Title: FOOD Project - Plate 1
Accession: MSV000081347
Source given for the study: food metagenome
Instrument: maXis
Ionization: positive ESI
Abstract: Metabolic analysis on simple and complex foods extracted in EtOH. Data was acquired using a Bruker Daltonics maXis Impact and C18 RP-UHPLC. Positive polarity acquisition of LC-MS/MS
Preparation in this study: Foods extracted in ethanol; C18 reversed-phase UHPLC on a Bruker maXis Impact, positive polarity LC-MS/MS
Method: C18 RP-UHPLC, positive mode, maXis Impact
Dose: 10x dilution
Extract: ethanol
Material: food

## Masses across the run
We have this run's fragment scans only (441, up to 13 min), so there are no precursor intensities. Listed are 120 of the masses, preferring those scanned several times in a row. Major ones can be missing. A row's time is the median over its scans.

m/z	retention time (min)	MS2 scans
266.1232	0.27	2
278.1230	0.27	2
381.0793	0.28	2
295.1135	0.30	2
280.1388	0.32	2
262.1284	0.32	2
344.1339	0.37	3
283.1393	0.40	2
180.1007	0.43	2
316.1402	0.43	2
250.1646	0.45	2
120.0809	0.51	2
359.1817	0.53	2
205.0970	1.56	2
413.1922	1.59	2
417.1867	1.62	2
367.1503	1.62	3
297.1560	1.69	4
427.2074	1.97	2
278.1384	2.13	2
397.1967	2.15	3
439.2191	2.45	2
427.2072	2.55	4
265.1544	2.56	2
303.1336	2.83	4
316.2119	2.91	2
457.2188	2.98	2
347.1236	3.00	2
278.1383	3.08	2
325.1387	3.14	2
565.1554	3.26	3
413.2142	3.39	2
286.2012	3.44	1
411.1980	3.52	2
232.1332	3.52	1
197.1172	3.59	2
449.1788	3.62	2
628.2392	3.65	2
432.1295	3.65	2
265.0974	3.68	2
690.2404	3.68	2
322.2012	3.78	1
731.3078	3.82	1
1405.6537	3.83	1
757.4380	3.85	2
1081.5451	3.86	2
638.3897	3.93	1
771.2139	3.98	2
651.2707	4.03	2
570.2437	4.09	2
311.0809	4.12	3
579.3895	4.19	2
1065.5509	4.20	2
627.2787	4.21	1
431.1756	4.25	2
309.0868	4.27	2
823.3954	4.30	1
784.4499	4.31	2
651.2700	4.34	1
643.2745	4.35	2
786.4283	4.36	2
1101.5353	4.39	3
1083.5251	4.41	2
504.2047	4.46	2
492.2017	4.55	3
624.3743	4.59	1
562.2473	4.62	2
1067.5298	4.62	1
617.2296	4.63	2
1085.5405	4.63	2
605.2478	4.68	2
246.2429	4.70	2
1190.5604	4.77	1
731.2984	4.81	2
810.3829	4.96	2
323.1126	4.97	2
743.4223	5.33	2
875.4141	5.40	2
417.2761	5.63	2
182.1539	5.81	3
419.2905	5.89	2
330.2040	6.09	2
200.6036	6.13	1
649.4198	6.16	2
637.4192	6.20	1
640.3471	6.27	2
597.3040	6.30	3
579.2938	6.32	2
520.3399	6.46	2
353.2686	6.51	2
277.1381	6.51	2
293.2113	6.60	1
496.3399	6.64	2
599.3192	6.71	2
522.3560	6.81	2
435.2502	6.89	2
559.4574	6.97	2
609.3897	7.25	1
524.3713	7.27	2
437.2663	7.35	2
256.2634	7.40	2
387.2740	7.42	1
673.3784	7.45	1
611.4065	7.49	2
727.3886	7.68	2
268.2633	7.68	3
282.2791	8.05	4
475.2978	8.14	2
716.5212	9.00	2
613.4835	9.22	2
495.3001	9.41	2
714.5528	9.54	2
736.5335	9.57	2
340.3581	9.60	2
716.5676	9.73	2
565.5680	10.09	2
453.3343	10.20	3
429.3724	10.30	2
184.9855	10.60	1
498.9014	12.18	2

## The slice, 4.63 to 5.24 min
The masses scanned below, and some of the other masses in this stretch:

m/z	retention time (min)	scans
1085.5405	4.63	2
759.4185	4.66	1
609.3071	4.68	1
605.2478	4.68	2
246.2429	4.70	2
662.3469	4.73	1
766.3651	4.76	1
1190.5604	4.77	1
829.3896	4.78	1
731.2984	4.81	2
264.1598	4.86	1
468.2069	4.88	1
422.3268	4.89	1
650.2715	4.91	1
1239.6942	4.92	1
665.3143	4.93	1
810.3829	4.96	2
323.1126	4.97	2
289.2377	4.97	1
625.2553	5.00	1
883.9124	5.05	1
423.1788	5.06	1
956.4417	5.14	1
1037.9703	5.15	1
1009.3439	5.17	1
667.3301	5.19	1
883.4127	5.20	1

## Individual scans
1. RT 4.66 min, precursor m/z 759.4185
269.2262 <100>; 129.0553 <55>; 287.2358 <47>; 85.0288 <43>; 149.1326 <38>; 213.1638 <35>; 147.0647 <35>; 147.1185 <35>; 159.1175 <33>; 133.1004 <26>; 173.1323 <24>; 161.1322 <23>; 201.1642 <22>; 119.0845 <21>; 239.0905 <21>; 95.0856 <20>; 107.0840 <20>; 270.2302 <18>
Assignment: Ion formula C38H63O15+; adduct and structure open. Class: Prenol lipids.
Peak formulas, by exact mass: 269.2262: C20H29+; 213.1638: C16H21+; 201.1642: C15H21+; 173.1323: C13H17+; 161.1322: C12H17+; 159.1175: C12H15+; 149.1326: C11H17+; 147.0647: C6H11O4+; 133.1004: C10H13+; 129.0553: C6H9O3+; 95.0856: C7H11+; 85.0288: C4H5O2+

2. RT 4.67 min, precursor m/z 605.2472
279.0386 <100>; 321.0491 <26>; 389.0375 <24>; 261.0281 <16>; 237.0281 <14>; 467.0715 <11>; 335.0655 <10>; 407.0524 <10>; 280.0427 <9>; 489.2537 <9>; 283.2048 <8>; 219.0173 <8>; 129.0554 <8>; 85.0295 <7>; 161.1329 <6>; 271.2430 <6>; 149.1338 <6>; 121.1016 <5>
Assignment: Fragments with one fitting formula: 161.1329 C12H17+, 129.0554 C6H9O3+, 121.1016 C9H13+.

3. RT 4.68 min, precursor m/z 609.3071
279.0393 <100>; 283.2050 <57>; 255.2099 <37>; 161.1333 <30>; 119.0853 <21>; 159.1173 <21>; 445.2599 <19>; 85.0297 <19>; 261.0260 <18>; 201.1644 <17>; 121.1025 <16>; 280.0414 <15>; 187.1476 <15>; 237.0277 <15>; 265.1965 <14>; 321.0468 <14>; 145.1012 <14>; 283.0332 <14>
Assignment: Fragments with one fitting formula: 161.1333 C12H17+, 159.1173 C12H15+, 145.1012 C11H13+, 119.0853 C9H11+.

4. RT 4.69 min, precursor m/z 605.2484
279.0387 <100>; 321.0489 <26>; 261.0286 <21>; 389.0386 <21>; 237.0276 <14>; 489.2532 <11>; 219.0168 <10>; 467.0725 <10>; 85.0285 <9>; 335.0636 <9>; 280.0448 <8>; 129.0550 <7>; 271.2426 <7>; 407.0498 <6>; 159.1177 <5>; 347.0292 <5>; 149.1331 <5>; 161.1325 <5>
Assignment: Fragments with one fitting formula: 159.1177 C12H15+, 129.0550 C6H9O3+, 85.0285 C4H5O2+.

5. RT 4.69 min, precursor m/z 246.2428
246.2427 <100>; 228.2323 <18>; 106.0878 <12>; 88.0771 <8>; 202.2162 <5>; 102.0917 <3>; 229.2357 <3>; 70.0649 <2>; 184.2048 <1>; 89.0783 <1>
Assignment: Ion formula C14H32NO2+; adduct and structure open. This scan alone may not settle the call.
Peak formulas, by exact mass: 246.2427: C14H32NO2+ precursor; 228.2323: C14H30NO+ (loss of H2O); 202.2162: C12H28NO+ (loss of C2H4O)

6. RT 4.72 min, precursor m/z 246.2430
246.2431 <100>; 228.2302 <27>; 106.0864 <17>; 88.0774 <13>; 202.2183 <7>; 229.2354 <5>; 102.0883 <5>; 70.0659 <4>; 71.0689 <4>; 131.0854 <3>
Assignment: Ion formula C14H32NO2+; adduct and structure open. This scan alone may not settle the call.

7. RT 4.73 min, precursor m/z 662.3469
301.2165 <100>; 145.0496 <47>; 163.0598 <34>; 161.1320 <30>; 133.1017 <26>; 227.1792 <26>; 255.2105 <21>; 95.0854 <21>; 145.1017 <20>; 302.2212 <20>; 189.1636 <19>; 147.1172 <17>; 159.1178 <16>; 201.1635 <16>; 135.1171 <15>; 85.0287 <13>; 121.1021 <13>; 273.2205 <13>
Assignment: Fragments with one fitting formula: 147.1172 C11H15+, 145.1017 C11H13+, 135.1171 C10H15+, 133.1017 C10H13+, 95.0854 C7H11+, 85.0287 C4H5O2+.

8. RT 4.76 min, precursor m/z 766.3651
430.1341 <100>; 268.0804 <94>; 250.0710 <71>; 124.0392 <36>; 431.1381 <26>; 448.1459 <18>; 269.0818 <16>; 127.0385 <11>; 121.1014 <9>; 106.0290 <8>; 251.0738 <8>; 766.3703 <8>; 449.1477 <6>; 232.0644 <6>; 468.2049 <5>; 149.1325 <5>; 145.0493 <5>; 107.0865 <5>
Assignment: Fragments with one fitting formula: 124.0392 C6H6NO2+, 121.1014 C9H13+.

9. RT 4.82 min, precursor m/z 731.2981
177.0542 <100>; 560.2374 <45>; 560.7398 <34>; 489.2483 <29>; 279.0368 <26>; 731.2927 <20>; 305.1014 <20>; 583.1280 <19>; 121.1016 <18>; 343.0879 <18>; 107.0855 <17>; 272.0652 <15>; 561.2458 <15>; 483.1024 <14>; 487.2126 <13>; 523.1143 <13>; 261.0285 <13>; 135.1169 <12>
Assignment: Fragments with one fitting formula: 135.1169 C10H15+, 121.1016 C9H13+, 107.0855 C8H11+.

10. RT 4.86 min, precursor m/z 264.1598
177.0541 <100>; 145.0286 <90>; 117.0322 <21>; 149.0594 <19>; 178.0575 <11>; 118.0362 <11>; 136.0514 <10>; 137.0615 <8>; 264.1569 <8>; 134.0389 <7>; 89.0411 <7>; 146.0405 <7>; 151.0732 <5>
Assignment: Ion formula C15H22NO3+; adduct and structure open. Class: Cinnamic acids and derivatives.
Peak formulas, by exact mass: 264.1569: C15H22NO3+ precursor; 177.0541: C10H9O3+ (loss of C5H13N); 149.0594: C9H9O2+; 145.0286: C9H5O2+; 136.0514: C8H8O2+•

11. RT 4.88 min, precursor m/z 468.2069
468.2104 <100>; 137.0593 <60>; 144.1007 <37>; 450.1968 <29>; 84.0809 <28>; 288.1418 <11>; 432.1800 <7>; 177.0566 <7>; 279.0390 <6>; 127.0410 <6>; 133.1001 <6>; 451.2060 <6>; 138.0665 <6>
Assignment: Precursor loses H2O to 450.1968, C12H20O10 to 144.1007. Fragments with one fitting formula: 138.0665 C6H8N3O+, 84.0809 C5H10N+. Formula candidates: C24H30N5O3S+ 0.43.

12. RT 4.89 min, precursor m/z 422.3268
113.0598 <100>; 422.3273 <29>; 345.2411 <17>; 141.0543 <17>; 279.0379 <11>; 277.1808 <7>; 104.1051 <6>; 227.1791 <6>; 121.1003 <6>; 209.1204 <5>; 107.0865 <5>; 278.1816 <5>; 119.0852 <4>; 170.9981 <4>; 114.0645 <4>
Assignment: Ion formula C25H44NO4+; adduct and structure open.
Peak formulas, by exact mass: 422.3273: C25H44NO4+ precursor; 277.1808: C17H25O3+; 227.1791: C17H23+; 141.0543: C7H9O3+; 119.0852: C9H11+; 113.0598: C6H9O2+; 107.0865: C8H11+

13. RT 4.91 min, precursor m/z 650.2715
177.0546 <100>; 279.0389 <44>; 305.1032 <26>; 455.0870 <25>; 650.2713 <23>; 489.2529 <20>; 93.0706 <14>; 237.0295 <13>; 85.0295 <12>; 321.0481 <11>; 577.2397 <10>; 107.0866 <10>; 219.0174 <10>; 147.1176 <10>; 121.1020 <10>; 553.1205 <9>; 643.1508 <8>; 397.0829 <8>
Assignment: Fragments with one fitting formula: 147.1176 C11H15+, 121.1020 C9H13+, 93.0706 C7H9+.

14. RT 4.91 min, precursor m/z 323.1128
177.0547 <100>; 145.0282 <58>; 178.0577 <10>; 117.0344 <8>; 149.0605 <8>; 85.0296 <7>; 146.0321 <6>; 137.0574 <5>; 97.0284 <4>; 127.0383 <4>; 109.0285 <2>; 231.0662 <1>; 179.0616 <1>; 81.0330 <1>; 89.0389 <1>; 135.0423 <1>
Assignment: Tentatively COc1cc(C=CC(=O)OC2C(C)OC(O)C(O)C2O)ccc1O or a related isomer (C16H20O8, [M+H-H2O]+). Class: Cinnamic acids and derivatives.
Candidates for C16H20O8 [M+H-H2O]+, with the chance of each: COc1cc(C=CC(=O)OC2C(C)OC(O)C(O)C2O)ccc1O, p=40%; COc1cc(C=CC(=O)OC2C(O)C(C)OC(O)C2O)ccc1O, p=6%; COc1cc(C=CC(=O)OC2C(O)OC(C)C(O)C2O)ccc1O, p=6%; none of these, p=48%
Peak formulas, by exact mass: 177.0547: C10H9O3+; 149.0605: C9H9O2+; 145.0282: C9H5O2+; 117.0344: C8H5O+

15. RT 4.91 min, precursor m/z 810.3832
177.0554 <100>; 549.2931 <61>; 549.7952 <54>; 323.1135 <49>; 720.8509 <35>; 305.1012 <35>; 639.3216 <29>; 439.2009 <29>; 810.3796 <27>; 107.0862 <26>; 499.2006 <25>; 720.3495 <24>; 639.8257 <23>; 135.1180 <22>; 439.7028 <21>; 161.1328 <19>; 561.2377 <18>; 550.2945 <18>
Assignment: Fragments with one fitting formula: 161.1328 C12H17+, 107.0862 C8H11+.

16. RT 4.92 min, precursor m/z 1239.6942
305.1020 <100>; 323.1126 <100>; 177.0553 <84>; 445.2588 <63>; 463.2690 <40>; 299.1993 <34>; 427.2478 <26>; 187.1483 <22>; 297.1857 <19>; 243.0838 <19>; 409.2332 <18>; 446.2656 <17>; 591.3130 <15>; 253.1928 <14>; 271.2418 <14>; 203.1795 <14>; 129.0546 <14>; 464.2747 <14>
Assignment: Fragments with one fitting formula: 129.0546 C6H9O3+.

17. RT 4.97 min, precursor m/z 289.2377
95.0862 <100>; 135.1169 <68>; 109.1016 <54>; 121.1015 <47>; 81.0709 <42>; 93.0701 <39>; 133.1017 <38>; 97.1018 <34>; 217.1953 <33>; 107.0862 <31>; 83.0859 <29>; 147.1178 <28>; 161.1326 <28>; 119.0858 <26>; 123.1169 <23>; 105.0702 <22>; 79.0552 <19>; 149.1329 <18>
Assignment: Ion C16H33O4+, likely [M+H]+ of C16H32O4; structure open.
Candidates for C16H32O4 [M+H]+, with the chance of each: 9,16-dihydroxy-palmitic acid, O=C(O)CCCCCCCC(O)CCCCCCCO, p=6%; 10,16-dihydroxyhexadecanoic acid, O=C(O)CCCCCCCCC(O)CCCCCCO, p=5%; 8,16-dihydroxyhexadecanoic acid, O=C(O)CCCCCCC(O)CCCCCCCCO, p=4%; none of these, p=85%
Peak formulas, by exact mass: 217.1953: C16H25+; 149.1329: C11H17+; 147.1178: C11H15+; 135.1169: C10H15+; 133.1017: C10H13+; 123.1169: C9H15+; 121.1015: C9H13+; 119.0858: C9H11+; 109.1016: C8H13+; 107.0862: C8H11+; 105.0702: C8H9+; 97.1018: C7H13+; 95.0862: C7H11+; 93.0701: C7H9+; 83.0859: C6H11+; 81.0709: C6H9+; 79.0552: C6H7+

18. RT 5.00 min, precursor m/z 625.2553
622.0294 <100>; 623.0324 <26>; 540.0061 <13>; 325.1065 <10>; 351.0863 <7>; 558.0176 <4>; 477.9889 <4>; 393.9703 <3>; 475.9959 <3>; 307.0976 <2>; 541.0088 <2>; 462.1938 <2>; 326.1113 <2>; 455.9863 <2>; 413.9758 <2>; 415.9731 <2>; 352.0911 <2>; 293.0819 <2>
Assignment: Ion formula probably C36H37N2O8+. Much of the strong signal is not assigned to this ion.

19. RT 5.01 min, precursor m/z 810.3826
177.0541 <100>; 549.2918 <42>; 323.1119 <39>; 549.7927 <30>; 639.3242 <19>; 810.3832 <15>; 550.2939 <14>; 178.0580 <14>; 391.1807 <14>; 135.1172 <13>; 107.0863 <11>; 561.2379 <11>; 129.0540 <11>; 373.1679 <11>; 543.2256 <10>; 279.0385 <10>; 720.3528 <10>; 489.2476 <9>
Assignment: Fragments with one fitting formula: 135.1172 C10H15+, 107.0863 C8H11+.

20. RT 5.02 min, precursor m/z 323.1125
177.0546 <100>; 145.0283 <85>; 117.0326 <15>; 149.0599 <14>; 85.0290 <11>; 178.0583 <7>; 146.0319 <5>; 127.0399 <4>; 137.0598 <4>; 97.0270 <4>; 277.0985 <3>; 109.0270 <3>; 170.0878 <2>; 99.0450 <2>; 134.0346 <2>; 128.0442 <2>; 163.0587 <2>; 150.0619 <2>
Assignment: Tentatively COc1cc(C=CC(=O)OC2C(C)OC(O)C(O)C2O)ccc1O or a related isomer (C16H20O8, [M+H-H2O]+). Class: Cinnamic acids and derivatives.
Candidates for C16H20O8 [M+H-H2O]+, with the chance of each: COc1cc(C=CC(=O)OC2C(C)OC(O)C(O)C2O)ccc1O, p=40%; COc1cc(C=CC(=O)OC2C(O)C(C)OC(O)C2O)ccc1O, p=6%; COc1cc(C=CC(=O)OC2C(O)OC(C)C(O)C2O)ccc1O, p=6%; none of these, p=48%
Peak formulas, by exact mass: 177.0546: C10H9O3+; 149.0599: C9H9O2+; 145.0283: C9H5O2+; 137.0598: C8H9O2+; 127.0399: C6H7O3+; 85.0290: C4H5O2+

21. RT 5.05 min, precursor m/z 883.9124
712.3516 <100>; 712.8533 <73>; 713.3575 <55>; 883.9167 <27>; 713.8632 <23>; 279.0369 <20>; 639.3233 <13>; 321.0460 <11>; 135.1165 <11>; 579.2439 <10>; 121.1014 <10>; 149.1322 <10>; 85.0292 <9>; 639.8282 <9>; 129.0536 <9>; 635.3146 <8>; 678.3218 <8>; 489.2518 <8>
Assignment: Fragments with one fitting formula: 149.1322 C11H17+, 135.1165 C10H15+, 121.1014 C9H13+.

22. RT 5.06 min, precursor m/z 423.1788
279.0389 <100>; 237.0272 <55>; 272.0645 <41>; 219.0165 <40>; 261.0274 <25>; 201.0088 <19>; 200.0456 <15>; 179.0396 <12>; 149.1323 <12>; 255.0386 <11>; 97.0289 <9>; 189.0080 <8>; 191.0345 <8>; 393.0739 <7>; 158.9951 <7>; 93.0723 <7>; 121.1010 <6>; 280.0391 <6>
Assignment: Fragments with one fitting formula: 149.1323 C11H17+, 121.1010 C9H13+, 97.0289 C5H5O2+.

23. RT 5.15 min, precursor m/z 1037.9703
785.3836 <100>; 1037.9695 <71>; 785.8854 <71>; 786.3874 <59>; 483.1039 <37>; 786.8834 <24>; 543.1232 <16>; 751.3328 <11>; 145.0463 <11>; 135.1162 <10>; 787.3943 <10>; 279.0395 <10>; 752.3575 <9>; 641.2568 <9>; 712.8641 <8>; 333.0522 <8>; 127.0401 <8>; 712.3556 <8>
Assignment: No annotation.

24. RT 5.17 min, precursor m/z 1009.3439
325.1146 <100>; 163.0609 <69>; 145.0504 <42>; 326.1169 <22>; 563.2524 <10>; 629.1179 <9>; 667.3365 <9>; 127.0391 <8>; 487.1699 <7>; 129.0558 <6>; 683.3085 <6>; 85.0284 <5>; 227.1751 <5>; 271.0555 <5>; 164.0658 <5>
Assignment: Fragments with one fitting formula: 127.0391 C6H7O3+, 85.0284 C4H5O2+.

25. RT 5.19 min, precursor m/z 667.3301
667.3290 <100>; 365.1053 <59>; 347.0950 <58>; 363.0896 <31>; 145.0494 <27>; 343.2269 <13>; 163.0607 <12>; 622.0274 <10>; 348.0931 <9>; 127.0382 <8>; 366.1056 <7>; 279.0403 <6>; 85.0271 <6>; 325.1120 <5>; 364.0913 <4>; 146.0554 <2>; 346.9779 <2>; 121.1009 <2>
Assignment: Ion C32H52NaO13+, likely [M+Na]+ of C32H52O13; structure open. Class: Prenol lipids.
Peak formulas, by exact mass: 667.3290: C32H52NaO13+ precursor; 365.1053: C12H22NaO11+; 363.0896: C12H20NaO11+; 347.0950: C12H20NaO10+; 343.2269: C22H31O3+; 325.1120: C10H22NaO10+; 163.0607: C6H11O5+; 145.0494: C6H9O4+; 127.0382: C6H7O3+; 85.0271: C2H6NaO2+

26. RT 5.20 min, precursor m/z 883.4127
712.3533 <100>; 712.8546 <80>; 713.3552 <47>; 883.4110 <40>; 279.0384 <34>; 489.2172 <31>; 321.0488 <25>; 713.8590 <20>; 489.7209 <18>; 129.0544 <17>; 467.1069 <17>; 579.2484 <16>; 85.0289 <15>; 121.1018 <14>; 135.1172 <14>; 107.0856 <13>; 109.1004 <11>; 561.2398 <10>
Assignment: Fragments with one fitting formula: 135.1172 C10H15+, 121.1018 C9H13+, 107.0856 C8H11+, 85.0289 C4H5O2+.

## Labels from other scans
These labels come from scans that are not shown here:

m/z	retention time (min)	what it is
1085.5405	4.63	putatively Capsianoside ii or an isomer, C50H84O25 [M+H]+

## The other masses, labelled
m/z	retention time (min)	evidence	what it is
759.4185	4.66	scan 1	C38H63O15+
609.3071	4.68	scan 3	no label
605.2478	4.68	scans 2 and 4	no label
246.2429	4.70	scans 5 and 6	probably C14H32NO2+
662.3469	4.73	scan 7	no label
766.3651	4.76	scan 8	no label
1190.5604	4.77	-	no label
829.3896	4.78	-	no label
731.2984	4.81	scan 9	no label
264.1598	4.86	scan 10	C15H22NO3+
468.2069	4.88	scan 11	no label
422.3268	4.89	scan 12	C25H44NO4+
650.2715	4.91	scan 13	no label
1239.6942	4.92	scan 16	no label
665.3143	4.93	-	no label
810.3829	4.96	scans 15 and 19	no label
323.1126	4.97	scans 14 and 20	tentatively COc1cc(C=CC(=O)OC2C(C)OC(O)C(O)C2O)ccc1O or an isomer, C16H20O8 [M+H-H2O]+
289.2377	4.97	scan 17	probably C16H32O4 [M+H]+
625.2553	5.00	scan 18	tentatively C36H37N2O8+ (the spectrum may be mixed)
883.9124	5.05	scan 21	no label
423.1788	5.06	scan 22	no label
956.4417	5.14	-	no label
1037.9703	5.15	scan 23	no label
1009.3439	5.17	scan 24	no label
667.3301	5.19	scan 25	probably C32H52O13 [M+Na]+
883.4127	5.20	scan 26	no label